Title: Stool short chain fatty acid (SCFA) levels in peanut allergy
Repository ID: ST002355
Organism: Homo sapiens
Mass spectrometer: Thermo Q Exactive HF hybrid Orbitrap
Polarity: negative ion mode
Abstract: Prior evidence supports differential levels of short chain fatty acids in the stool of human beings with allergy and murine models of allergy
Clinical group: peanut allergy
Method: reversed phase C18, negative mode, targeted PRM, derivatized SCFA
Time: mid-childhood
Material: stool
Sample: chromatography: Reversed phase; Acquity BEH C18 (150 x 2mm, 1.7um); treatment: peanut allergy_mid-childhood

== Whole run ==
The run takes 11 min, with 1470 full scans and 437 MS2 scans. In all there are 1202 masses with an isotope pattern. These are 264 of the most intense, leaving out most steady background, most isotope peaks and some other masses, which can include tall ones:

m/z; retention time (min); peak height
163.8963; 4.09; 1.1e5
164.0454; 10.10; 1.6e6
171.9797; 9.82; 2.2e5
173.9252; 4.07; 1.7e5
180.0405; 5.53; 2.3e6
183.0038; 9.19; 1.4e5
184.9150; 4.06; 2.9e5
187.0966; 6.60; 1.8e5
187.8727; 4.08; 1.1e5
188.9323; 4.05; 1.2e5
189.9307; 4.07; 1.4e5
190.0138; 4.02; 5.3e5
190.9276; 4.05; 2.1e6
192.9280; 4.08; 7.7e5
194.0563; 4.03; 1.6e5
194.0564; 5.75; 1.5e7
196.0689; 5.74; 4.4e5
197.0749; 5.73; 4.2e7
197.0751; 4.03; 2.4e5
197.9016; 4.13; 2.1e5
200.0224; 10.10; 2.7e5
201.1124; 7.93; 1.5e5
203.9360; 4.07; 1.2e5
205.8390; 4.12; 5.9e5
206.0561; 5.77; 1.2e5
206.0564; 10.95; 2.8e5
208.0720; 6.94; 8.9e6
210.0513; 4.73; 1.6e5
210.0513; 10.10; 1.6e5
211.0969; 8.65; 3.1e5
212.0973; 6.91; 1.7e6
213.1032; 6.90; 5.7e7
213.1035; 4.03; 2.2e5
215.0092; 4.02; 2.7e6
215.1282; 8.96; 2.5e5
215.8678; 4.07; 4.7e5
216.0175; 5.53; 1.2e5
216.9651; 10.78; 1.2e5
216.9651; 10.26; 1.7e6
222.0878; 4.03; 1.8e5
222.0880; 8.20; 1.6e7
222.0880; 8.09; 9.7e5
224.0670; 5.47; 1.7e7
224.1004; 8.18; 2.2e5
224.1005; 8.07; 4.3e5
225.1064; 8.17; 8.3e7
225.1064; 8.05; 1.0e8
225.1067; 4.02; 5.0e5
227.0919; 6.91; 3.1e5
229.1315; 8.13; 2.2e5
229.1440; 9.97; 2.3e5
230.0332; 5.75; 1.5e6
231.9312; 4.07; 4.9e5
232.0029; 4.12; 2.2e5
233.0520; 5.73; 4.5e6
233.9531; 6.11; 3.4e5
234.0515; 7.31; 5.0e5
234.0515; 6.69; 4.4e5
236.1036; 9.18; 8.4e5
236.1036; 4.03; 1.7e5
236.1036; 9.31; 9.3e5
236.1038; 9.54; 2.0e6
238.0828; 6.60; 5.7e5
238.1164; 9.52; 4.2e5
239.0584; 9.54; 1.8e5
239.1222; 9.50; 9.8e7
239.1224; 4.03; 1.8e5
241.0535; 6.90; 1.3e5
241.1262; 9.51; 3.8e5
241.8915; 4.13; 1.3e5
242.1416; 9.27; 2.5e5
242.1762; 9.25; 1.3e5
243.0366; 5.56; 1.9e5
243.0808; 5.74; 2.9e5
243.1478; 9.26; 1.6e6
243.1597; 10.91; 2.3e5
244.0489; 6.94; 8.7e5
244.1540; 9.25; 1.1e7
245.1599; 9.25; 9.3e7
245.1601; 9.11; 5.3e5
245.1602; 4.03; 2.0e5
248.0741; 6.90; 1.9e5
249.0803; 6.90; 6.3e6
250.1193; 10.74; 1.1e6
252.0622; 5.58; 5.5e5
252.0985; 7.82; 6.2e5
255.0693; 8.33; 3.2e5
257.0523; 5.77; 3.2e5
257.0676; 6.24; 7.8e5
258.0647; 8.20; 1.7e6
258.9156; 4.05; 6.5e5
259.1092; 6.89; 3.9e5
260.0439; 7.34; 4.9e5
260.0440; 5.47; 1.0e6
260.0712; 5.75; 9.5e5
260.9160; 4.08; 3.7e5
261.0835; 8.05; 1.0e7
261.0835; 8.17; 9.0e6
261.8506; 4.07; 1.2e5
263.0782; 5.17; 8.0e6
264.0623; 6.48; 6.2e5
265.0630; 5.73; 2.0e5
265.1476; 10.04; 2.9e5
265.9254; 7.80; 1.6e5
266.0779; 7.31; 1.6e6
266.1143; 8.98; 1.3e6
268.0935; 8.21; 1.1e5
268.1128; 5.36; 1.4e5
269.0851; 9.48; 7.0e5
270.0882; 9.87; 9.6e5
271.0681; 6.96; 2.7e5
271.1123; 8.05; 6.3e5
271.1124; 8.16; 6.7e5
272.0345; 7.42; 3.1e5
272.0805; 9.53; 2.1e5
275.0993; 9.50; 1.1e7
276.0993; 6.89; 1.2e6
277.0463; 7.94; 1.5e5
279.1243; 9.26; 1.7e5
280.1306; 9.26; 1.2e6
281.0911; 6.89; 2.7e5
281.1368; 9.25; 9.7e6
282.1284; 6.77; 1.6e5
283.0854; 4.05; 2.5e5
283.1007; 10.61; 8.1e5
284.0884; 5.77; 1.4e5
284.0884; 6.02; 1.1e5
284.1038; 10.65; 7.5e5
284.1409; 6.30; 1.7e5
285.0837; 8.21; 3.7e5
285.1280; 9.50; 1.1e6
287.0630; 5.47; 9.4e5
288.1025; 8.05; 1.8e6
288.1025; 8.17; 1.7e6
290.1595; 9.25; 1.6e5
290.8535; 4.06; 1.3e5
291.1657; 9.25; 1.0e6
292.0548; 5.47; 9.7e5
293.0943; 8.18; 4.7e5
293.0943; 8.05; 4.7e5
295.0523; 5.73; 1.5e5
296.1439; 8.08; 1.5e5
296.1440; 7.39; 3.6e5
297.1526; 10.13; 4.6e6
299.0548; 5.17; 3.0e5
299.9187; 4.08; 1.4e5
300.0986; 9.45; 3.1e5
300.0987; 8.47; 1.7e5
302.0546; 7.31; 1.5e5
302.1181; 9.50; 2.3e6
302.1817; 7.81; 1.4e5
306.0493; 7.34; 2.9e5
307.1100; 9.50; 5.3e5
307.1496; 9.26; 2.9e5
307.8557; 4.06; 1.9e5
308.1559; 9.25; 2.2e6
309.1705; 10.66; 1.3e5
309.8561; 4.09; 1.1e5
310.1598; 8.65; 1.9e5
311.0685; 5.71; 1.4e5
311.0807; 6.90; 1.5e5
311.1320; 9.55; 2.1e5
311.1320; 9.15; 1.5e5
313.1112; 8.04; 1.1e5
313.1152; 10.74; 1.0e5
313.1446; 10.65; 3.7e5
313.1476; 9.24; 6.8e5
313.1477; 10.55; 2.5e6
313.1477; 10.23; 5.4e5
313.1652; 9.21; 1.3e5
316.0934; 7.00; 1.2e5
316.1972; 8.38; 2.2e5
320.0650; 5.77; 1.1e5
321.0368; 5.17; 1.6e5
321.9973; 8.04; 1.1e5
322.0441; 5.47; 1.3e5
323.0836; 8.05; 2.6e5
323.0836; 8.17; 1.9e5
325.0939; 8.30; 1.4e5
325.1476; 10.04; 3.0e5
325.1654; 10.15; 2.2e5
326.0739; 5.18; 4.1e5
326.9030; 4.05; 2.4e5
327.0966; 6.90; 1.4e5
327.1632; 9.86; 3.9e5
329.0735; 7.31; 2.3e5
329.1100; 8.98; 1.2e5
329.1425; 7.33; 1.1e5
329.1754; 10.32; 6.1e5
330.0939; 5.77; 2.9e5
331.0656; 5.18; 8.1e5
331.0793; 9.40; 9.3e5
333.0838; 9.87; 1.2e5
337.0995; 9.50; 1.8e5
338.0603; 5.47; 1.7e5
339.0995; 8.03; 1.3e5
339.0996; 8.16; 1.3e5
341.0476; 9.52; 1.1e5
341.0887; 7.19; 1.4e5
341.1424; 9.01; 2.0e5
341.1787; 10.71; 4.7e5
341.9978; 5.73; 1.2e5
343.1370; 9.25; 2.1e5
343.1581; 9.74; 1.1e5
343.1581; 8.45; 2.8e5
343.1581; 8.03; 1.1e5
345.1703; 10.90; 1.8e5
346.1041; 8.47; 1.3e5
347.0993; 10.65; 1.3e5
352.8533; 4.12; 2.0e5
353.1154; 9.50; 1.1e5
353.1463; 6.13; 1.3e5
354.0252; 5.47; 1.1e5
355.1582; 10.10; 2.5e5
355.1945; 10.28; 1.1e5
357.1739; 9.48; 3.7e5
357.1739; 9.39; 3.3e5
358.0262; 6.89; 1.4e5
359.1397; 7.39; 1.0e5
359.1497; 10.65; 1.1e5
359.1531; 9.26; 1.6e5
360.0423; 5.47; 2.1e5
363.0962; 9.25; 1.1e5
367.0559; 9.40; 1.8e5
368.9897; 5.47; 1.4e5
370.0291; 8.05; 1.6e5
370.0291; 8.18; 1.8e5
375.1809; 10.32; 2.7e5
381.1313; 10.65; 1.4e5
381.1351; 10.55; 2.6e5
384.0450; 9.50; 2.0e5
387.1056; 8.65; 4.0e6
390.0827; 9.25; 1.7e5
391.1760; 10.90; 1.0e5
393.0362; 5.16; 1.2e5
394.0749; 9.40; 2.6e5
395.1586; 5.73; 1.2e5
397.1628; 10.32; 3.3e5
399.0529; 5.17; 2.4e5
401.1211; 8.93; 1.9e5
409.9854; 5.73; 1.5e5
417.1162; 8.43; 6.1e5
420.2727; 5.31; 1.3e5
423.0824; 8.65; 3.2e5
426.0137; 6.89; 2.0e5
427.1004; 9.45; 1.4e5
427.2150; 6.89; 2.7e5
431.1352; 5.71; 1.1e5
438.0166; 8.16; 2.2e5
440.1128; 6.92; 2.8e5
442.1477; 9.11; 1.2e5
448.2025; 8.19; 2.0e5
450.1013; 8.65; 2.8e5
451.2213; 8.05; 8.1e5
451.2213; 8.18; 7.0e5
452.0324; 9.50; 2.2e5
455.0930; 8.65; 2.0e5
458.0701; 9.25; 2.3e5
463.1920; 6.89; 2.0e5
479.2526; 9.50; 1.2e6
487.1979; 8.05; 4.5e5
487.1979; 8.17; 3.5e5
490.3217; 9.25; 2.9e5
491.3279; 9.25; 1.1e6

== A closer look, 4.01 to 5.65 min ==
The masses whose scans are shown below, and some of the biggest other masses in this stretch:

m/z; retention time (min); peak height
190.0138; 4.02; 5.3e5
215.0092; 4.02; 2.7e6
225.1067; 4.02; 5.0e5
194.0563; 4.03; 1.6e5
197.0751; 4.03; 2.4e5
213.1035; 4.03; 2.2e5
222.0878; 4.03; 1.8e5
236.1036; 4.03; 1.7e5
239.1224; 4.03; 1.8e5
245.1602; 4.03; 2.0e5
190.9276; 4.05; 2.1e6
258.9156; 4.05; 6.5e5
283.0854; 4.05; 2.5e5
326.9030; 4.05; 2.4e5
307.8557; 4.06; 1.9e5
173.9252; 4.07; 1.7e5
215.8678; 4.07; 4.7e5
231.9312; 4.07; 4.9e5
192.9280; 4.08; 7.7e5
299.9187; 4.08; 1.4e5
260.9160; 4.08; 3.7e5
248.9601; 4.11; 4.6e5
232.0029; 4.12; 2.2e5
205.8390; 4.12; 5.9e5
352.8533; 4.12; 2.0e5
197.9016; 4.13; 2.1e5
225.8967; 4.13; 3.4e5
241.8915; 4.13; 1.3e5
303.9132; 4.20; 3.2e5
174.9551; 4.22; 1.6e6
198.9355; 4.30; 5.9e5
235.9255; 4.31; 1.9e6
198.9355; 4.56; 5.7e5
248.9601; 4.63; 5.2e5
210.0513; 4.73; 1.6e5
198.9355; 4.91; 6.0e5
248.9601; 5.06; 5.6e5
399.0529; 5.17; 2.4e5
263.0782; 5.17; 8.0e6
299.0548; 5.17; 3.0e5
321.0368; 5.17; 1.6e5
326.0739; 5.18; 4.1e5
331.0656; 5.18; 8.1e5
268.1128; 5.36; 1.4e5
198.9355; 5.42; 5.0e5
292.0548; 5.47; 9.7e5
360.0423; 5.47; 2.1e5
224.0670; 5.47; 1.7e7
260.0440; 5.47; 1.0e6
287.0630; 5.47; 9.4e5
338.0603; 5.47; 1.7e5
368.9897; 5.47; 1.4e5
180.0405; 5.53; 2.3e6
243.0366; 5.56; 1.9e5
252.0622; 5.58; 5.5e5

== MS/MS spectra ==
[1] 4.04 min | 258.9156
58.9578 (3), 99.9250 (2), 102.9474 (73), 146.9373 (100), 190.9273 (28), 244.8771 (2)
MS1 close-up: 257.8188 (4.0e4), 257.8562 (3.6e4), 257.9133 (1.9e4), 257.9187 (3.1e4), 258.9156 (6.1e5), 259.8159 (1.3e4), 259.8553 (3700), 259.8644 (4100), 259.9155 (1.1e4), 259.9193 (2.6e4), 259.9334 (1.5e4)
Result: Likely inorganic or metal-containing ion. (p = 0.80)

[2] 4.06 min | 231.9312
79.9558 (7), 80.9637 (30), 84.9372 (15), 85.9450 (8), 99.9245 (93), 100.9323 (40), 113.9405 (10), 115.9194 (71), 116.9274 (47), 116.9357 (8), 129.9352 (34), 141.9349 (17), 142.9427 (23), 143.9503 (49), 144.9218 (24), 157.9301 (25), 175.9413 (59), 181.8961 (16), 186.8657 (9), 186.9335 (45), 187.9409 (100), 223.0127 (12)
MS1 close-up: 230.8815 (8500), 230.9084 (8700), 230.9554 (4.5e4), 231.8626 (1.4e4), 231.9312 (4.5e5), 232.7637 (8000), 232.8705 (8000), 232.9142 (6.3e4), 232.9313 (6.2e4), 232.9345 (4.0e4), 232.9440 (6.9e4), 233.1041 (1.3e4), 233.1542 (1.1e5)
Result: Likely inorganic or metal-containing ion. (p = 0.80)

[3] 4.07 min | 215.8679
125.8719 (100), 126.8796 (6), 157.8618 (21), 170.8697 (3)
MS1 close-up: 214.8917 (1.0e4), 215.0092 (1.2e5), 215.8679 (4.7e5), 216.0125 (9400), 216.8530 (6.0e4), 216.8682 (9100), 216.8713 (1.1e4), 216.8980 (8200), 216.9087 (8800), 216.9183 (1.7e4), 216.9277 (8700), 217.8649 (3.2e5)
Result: Likely inorganic or metal-containing ion. (p = 0.80)

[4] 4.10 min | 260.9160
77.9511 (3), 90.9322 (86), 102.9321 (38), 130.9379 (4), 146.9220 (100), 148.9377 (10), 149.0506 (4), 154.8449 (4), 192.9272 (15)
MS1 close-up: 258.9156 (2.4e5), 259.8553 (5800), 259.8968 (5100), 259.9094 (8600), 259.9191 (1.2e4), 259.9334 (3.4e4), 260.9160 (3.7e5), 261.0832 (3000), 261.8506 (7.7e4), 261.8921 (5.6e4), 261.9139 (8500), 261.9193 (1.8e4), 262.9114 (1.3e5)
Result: Likely inorganic or metal-containing ion. (p = 0.80)

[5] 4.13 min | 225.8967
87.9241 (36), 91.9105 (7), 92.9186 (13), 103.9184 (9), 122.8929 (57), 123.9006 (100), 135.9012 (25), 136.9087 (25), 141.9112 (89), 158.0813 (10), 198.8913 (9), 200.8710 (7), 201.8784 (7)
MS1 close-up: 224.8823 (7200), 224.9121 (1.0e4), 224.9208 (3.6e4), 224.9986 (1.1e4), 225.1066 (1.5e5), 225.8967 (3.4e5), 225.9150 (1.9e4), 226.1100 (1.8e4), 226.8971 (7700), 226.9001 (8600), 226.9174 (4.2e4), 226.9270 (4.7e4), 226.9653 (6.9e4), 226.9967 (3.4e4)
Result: Likely inorganic or metal-containing ion. (p = 0.80)

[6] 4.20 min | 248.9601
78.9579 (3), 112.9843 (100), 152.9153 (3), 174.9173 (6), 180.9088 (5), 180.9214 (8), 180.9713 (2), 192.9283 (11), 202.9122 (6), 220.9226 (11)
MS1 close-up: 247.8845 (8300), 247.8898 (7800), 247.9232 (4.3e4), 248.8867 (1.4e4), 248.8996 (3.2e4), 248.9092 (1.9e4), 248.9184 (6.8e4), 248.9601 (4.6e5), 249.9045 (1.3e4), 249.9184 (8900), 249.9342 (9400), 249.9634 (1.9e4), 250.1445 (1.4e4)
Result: Likely inorganic or metal-containing ion. (p = 0.80)

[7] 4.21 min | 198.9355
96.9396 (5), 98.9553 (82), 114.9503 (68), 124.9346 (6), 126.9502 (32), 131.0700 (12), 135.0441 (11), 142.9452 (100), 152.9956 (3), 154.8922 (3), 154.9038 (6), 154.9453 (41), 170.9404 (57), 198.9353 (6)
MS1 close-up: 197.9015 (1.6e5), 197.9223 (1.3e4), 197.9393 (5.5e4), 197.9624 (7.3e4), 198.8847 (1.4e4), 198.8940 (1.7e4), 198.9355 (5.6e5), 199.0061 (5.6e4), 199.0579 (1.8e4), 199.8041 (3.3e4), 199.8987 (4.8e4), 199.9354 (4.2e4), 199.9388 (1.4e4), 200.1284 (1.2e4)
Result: Likely inorganic or metal-containing ion. (p = 0.80)

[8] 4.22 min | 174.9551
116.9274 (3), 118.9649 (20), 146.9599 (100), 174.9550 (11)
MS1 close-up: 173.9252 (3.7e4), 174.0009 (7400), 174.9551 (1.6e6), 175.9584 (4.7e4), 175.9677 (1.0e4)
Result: Reads as calcium adduct ion (CaC3H3O6-). (p = 0.89)

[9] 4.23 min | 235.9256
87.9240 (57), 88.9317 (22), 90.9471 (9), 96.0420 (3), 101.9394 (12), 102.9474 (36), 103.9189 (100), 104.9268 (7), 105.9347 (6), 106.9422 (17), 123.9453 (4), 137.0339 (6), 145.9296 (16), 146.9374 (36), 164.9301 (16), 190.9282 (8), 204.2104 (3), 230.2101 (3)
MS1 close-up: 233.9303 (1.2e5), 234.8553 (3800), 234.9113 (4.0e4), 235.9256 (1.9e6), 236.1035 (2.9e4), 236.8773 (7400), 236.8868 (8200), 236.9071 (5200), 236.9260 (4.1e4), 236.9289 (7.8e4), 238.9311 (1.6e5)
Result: Likely inorganic or metal-containing ion. (p = 0.80)

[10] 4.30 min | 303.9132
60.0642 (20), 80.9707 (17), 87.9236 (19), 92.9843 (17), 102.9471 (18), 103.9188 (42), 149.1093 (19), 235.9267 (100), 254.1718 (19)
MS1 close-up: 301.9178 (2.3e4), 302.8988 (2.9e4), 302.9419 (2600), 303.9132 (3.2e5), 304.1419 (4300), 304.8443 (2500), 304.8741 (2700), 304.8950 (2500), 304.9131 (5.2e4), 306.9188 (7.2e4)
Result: Likely inorganic or metal-containing ion. This scan alone may not settle the call. (p = 0.78)

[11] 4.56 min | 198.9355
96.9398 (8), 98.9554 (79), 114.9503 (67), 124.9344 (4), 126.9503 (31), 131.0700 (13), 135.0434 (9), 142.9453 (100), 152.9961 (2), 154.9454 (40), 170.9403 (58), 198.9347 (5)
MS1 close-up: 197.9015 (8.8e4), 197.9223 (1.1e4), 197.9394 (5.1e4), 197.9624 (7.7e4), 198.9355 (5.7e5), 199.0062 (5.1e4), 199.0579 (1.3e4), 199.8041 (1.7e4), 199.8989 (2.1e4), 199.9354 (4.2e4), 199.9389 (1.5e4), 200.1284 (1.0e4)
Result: Likely inorganic or metal-containing ion. (p = 0.80)

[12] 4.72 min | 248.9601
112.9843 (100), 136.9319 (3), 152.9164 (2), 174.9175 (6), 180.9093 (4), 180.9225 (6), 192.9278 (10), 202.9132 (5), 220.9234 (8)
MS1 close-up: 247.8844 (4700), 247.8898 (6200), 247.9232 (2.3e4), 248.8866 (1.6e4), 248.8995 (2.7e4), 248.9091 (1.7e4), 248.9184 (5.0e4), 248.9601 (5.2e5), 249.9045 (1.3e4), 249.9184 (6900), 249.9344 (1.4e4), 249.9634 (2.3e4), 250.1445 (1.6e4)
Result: Likely inorganic or metal-containing ion. (p = 0.80)

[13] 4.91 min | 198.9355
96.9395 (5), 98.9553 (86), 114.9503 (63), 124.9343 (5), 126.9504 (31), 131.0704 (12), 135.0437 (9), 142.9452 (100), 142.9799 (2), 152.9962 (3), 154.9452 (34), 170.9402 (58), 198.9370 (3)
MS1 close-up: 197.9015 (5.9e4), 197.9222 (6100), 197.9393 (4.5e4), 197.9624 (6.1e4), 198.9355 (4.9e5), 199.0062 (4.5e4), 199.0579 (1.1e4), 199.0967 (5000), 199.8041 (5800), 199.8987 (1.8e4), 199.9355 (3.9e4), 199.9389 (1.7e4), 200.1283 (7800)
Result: Likely inorganic or metal-containing ion. (p = 0.80)

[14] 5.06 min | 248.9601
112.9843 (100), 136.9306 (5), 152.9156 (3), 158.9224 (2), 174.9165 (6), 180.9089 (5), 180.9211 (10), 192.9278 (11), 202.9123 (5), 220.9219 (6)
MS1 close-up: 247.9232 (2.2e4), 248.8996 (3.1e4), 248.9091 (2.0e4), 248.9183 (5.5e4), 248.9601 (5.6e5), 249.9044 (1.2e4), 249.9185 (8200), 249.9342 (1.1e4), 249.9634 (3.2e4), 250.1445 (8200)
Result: Likely inorganic or metal-containing ion. (p = 0.80)

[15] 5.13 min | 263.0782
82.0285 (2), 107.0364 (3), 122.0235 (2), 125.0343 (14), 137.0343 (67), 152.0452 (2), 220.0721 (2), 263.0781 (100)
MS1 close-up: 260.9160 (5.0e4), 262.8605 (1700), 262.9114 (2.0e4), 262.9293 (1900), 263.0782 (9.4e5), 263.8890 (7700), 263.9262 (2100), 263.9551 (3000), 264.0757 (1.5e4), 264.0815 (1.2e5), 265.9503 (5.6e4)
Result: Ion formula probably C11H11N4O4-. (p = 0.85).
Fragment ions: 107.0364 = C4H3N4- | 125.0343 = C5H5N2O2- | 137.0343 = C6H5N2O2- | 263.0781 = C11H11N4O4- precursor

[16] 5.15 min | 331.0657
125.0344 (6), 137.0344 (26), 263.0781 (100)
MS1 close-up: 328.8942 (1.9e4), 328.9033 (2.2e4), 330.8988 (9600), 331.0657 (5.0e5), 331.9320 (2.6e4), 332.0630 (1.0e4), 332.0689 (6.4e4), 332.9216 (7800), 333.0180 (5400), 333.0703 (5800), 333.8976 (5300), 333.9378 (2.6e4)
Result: Appears at about the same time as scan 15, and the two masses fit one molecule, C11H12N4O4, as [M-H]- there and [M-H+HCOONa]- here. That would make the ion C12H12N4NaO6-.
Fragment ions: 125.0344 = C5H5N2O2- | 137.0344 = C6H5N2O2- | 263.0781 = C11H11N4O4- (loss of CHNaO2)

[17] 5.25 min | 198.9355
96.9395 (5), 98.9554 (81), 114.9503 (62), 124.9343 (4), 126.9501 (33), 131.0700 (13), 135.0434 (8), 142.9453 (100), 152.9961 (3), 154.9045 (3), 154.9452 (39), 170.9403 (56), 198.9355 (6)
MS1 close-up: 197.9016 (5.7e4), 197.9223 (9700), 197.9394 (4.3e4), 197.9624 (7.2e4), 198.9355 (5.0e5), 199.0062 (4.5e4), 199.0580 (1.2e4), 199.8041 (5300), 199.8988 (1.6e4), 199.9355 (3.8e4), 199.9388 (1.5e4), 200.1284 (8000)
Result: Likely inorganic or metal-containing ion. (p = 0.80)

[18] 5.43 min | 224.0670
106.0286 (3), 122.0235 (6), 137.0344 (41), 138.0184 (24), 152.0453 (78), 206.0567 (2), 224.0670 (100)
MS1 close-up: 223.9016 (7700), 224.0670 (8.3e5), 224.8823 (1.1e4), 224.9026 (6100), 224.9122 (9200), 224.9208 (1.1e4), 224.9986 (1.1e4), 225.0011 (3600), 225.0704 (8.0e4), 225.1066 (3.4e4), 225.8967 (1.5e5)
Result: Likely 2-hydroxy-N'-(4-nitrophenyl)propanehydrazide, CC(O)C(=O)NNc1ccc([N+](=O)[O-])cc1 (C9H11N3O4, [M-H]-). (p = 0.72). Likely class: Benzene and substituted derivatives.
Fragment ions: 122.0235 = C6H4NO2- (*c1ccc([N+](=O)[O-])cc1) | 137.0344 = C6H5N2O2- (*Nc1ccc([N+](=O)[O-])cc1) | 138.0184 = C6H4NO3- (loss of C3H6N2O) | 152.0453 = C6H6N3O2- (*NNc1ccc([N+](=O)[O-])cc1) | 224.0670 = C9H10N3O4- precursor
Ranked candidates for C9H11N3O4 [M-H]-: 2-hydroxy-N'-(4-nitrophenyl)propanehydrazide, CC(O)C(=O)NNc1ccc([N+](=O)[O-])cc1, p=0.72 | something else, p=0.28

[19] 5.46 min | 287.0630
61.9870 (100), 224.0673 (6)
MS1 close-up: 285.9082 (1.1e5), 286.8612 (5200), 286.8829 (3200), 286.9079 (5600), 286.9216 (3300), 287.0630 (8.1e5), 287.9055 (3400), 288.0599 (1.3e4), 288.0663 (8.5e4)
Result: Elutes with scan 18, and the two masses fit one molecule, C9H11N3O4, as [M-H]- there and [M+NO3]- here. So this ion is probably C9H11N4O7-.

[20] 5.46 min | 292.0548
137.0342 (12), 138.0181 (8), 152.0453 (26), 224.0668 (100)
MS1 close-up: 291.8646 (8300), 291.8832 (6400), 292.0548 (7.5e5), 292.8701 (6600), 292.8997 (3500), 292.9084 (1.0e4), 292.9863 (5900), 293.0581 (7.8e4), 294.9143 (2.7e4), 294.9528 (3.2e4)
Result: Appears at about the same time as scan 18, and together they fit one molecule, C9H11N3O4, as [M-H]- there and [M-H+HCOONa]- here. Tentatively 2-hydroxy-N'-(4-nitrophenyl)propanehydrazide, CC(O)C(=O)NNc1ccc([N+](=O)[O-])cc1 (C9H11N3O4, [M-H+HCOONa]-). Another ion of the same compound would help confirm this. (p = 0.66).
Fragment ions: 137.0342 = C6H5N2O2- | 152.0453 = C6H6N3O2- | 224.0668 = C9H10N3O4- (loss of CHNaO2)

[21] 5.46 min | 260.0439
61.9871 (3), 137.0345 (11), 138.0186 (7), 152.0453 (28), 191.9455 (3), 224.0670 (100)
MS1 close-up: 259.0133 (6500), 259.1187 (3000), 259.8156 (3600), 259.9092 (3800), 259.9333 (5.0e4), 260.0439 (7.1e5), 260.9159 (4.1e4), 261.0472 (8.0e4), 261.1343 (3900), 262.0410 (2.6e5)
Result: Appears at about the same time as scan 18, and the two masses fit one molecule, C9H11N3O4, as [M-H]- there and [M+Cl]- here. Tentatively 2-hydroxy-N'-(4-nitrophenyl)propanehydrazide, CC(O)C(=O)NNc1ccc([N+](=O)[O-])cc1 (C9H11N3O4, [M+Cl]-). (p = 0.66). Likely class: Benzene and substituted derivatives. Another ion of the same compound would help confirm this.
Fragment ions: 137.0345 = C6H5N2O2- | 138.0186 = C6H4NO3- | 152.0453 = C6H6N3O2- | 224.0670 = C9H10N3O4- (loss of HCl)

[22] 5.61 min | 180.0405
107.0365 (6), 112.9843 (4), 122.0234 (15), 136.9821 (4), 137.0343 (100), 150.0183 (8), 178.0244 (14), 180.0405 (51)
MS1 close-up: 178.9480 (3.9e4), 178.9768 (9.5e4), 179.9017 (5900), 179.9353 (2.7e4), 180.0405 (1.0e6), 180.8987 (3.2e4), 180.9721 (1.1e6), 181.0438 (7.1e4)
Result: C7H6N3O3-; most likely C7H7N3O3 as [M-H]-. No structure assigned. (p = 0.77). Likely class: Benzene and substituted derivatives.
Fragment ions: 122.0234 = C6H4NO2- (loss of CH2N2O) | 137.0343 = C6H5N2O2- (loss of HNCO) | 180.0405 = C7H6N3O3- precursor
Ranked candidates for C7H7N3O3 [M-H]-: N-(4-nitroanilino)formamide, O=CNNc1ccc([N+](=O)[O-])cc1, p=0.23 | 2-hydrazinyl-5-nitrobenzaldehyde, NNc1ccc([N+](=O)[O-])cc1C=O, p=0.05 | something else, p=0.72

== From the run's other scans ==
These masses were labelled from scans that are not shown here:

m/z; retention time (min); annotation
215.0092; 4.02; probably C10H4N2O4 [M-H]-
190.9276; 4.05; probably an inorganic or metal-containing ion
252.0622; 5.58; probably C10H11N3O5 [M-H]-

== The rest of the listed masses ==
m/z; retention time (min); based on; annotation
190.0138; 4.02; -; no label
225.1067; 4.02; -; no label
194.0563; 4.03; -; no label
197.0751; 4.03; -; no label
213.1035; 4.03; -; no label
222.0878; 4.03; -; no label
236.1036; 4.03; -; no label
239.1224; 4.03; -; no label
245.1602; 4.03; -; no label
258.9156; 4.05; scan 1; probably an inorganic or metal-containing ion
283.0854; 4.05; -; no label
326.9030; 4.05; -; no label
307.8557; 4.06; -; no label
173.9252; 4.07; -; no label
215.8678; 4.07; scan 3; probably an inorganic or metal-containing ion
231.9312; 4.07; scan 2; probably an inorganic or metal-containing ion
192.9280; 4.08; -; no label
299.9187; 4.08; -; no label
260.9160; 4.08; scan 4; probably an inorganic or metal-containing ion
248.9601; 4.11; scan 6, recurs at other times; probably an inorganic or metal-containing ion (perhaps background, or a peak's tail)
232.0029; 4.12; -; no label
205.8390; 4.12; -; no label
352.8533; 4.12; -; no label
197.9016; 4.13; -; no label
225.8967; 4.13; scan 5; probably an inorganic or metal-containing ion
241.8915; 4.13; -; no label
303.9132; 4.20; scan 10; probably an inorganic or metal-containing ion
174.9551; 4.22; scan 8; probably a calcium adduct ion
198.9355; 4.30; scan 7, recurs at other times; probably an inorganic or metal-containing ion (perhaps background, or a peak's tail)
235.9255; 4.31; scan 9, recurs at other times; probably an inorganic or metal-containing ion (perhaps background, or a peak's tail)
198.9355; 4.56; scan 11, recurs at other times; probably an inorganic or metal-containing ion (perhaps background, or a peak's tail)
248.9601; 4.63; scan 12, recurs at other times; probably an inorganic or metal-containing ion (perhaps background, or a peak's tail)
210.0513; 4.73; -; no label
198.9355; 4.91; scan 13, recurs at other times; probably an inorganic or metal-containing ion (perhaps background, or a peak's tail)
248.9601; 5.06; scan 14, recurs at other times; probably an inorganic or metal-containing ion (perhaps background, or a peak's tail)
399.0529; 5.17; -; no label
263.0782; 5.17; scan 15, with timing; probably [M-H]- of the molecule that gives 331.0656 (C11H12N4O4)
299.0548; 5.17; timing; probably [M+Cl]- of the molecule that gives 331.0656 (C11H12N4O4)
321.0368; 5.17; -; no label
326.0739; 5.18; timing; probably [M+NO3]- of the molecule that gives 331.0656 (C11H12N4O4)
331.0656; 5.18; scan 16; probably C11H12N4O4 [M-H+HCOONa]-
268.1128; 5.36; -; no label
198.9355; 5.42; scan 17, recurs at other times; probably an inorganic or metal-containing ion (perhaps background, or a peak's tail)
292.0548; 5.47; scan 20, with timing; probably [M-H+HCOONa]- of the molecule that gives 224.0670 (likely 2-hydroxy-N'-(4-nitrophenyl)propanehydrazide)
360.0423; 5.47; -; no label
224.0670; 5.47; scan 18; likely 2-hydroxy-N'-(4-nitrophenyl)propanehydrazide, C9H11N3O4 [M-H]-
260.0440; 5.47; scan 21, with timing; probably [M+Cl]- of the molecule that gives 224.0670 (likely 2-hydroxy-N'-(4-nitrophenyl)propanehydrazide)
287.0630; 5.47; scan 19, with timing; probably [M+NO3]- of the molecule that gives 224.0670 (likely 2-hydroxy-N'-(4-nitrophenyl)propanehydrazide)
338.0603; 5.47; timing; probably [M+CF3COO]- of the molecule that gives 224.0670 (likely 2-hydroxy-N'-(4-nitrophenyl)propanehydrazide)
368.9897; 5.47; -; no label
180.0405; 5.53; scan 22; probably C7H7N3O3 [M-H]-
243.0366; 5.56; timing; probably [M+NO3]- of the molecule that gives 180.0405 (C7H7N3O3)

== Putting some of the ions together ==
- At 5.18 min, 4 masses probably come from one molecule, C11H12N4O4: 331.0656 [M-H+HCOONa]-, 263.0782 [M-H]-, 299.0548 [M+Cl]- and 326.0739 [M+NO3]-.
- At 5.47 min, 5 masses probably come from one molecule, likely 2-hydroxy-N'-(4-nitrophenyl)propanehydrazide (C9H11N3O4): 224.0670 [M-H]-, 260.0440 [M+Cl]-, 287.0630 [M+NO3]-, 292.0548 [M-H+HCOONa]- and 338.0603 [M+CF3COO]-.
- At 5.53 min, 2 masses probably come from one molecule, C7H7N3O3: 180.0405 [M-H]- and 243.0366 [M+NO3]-.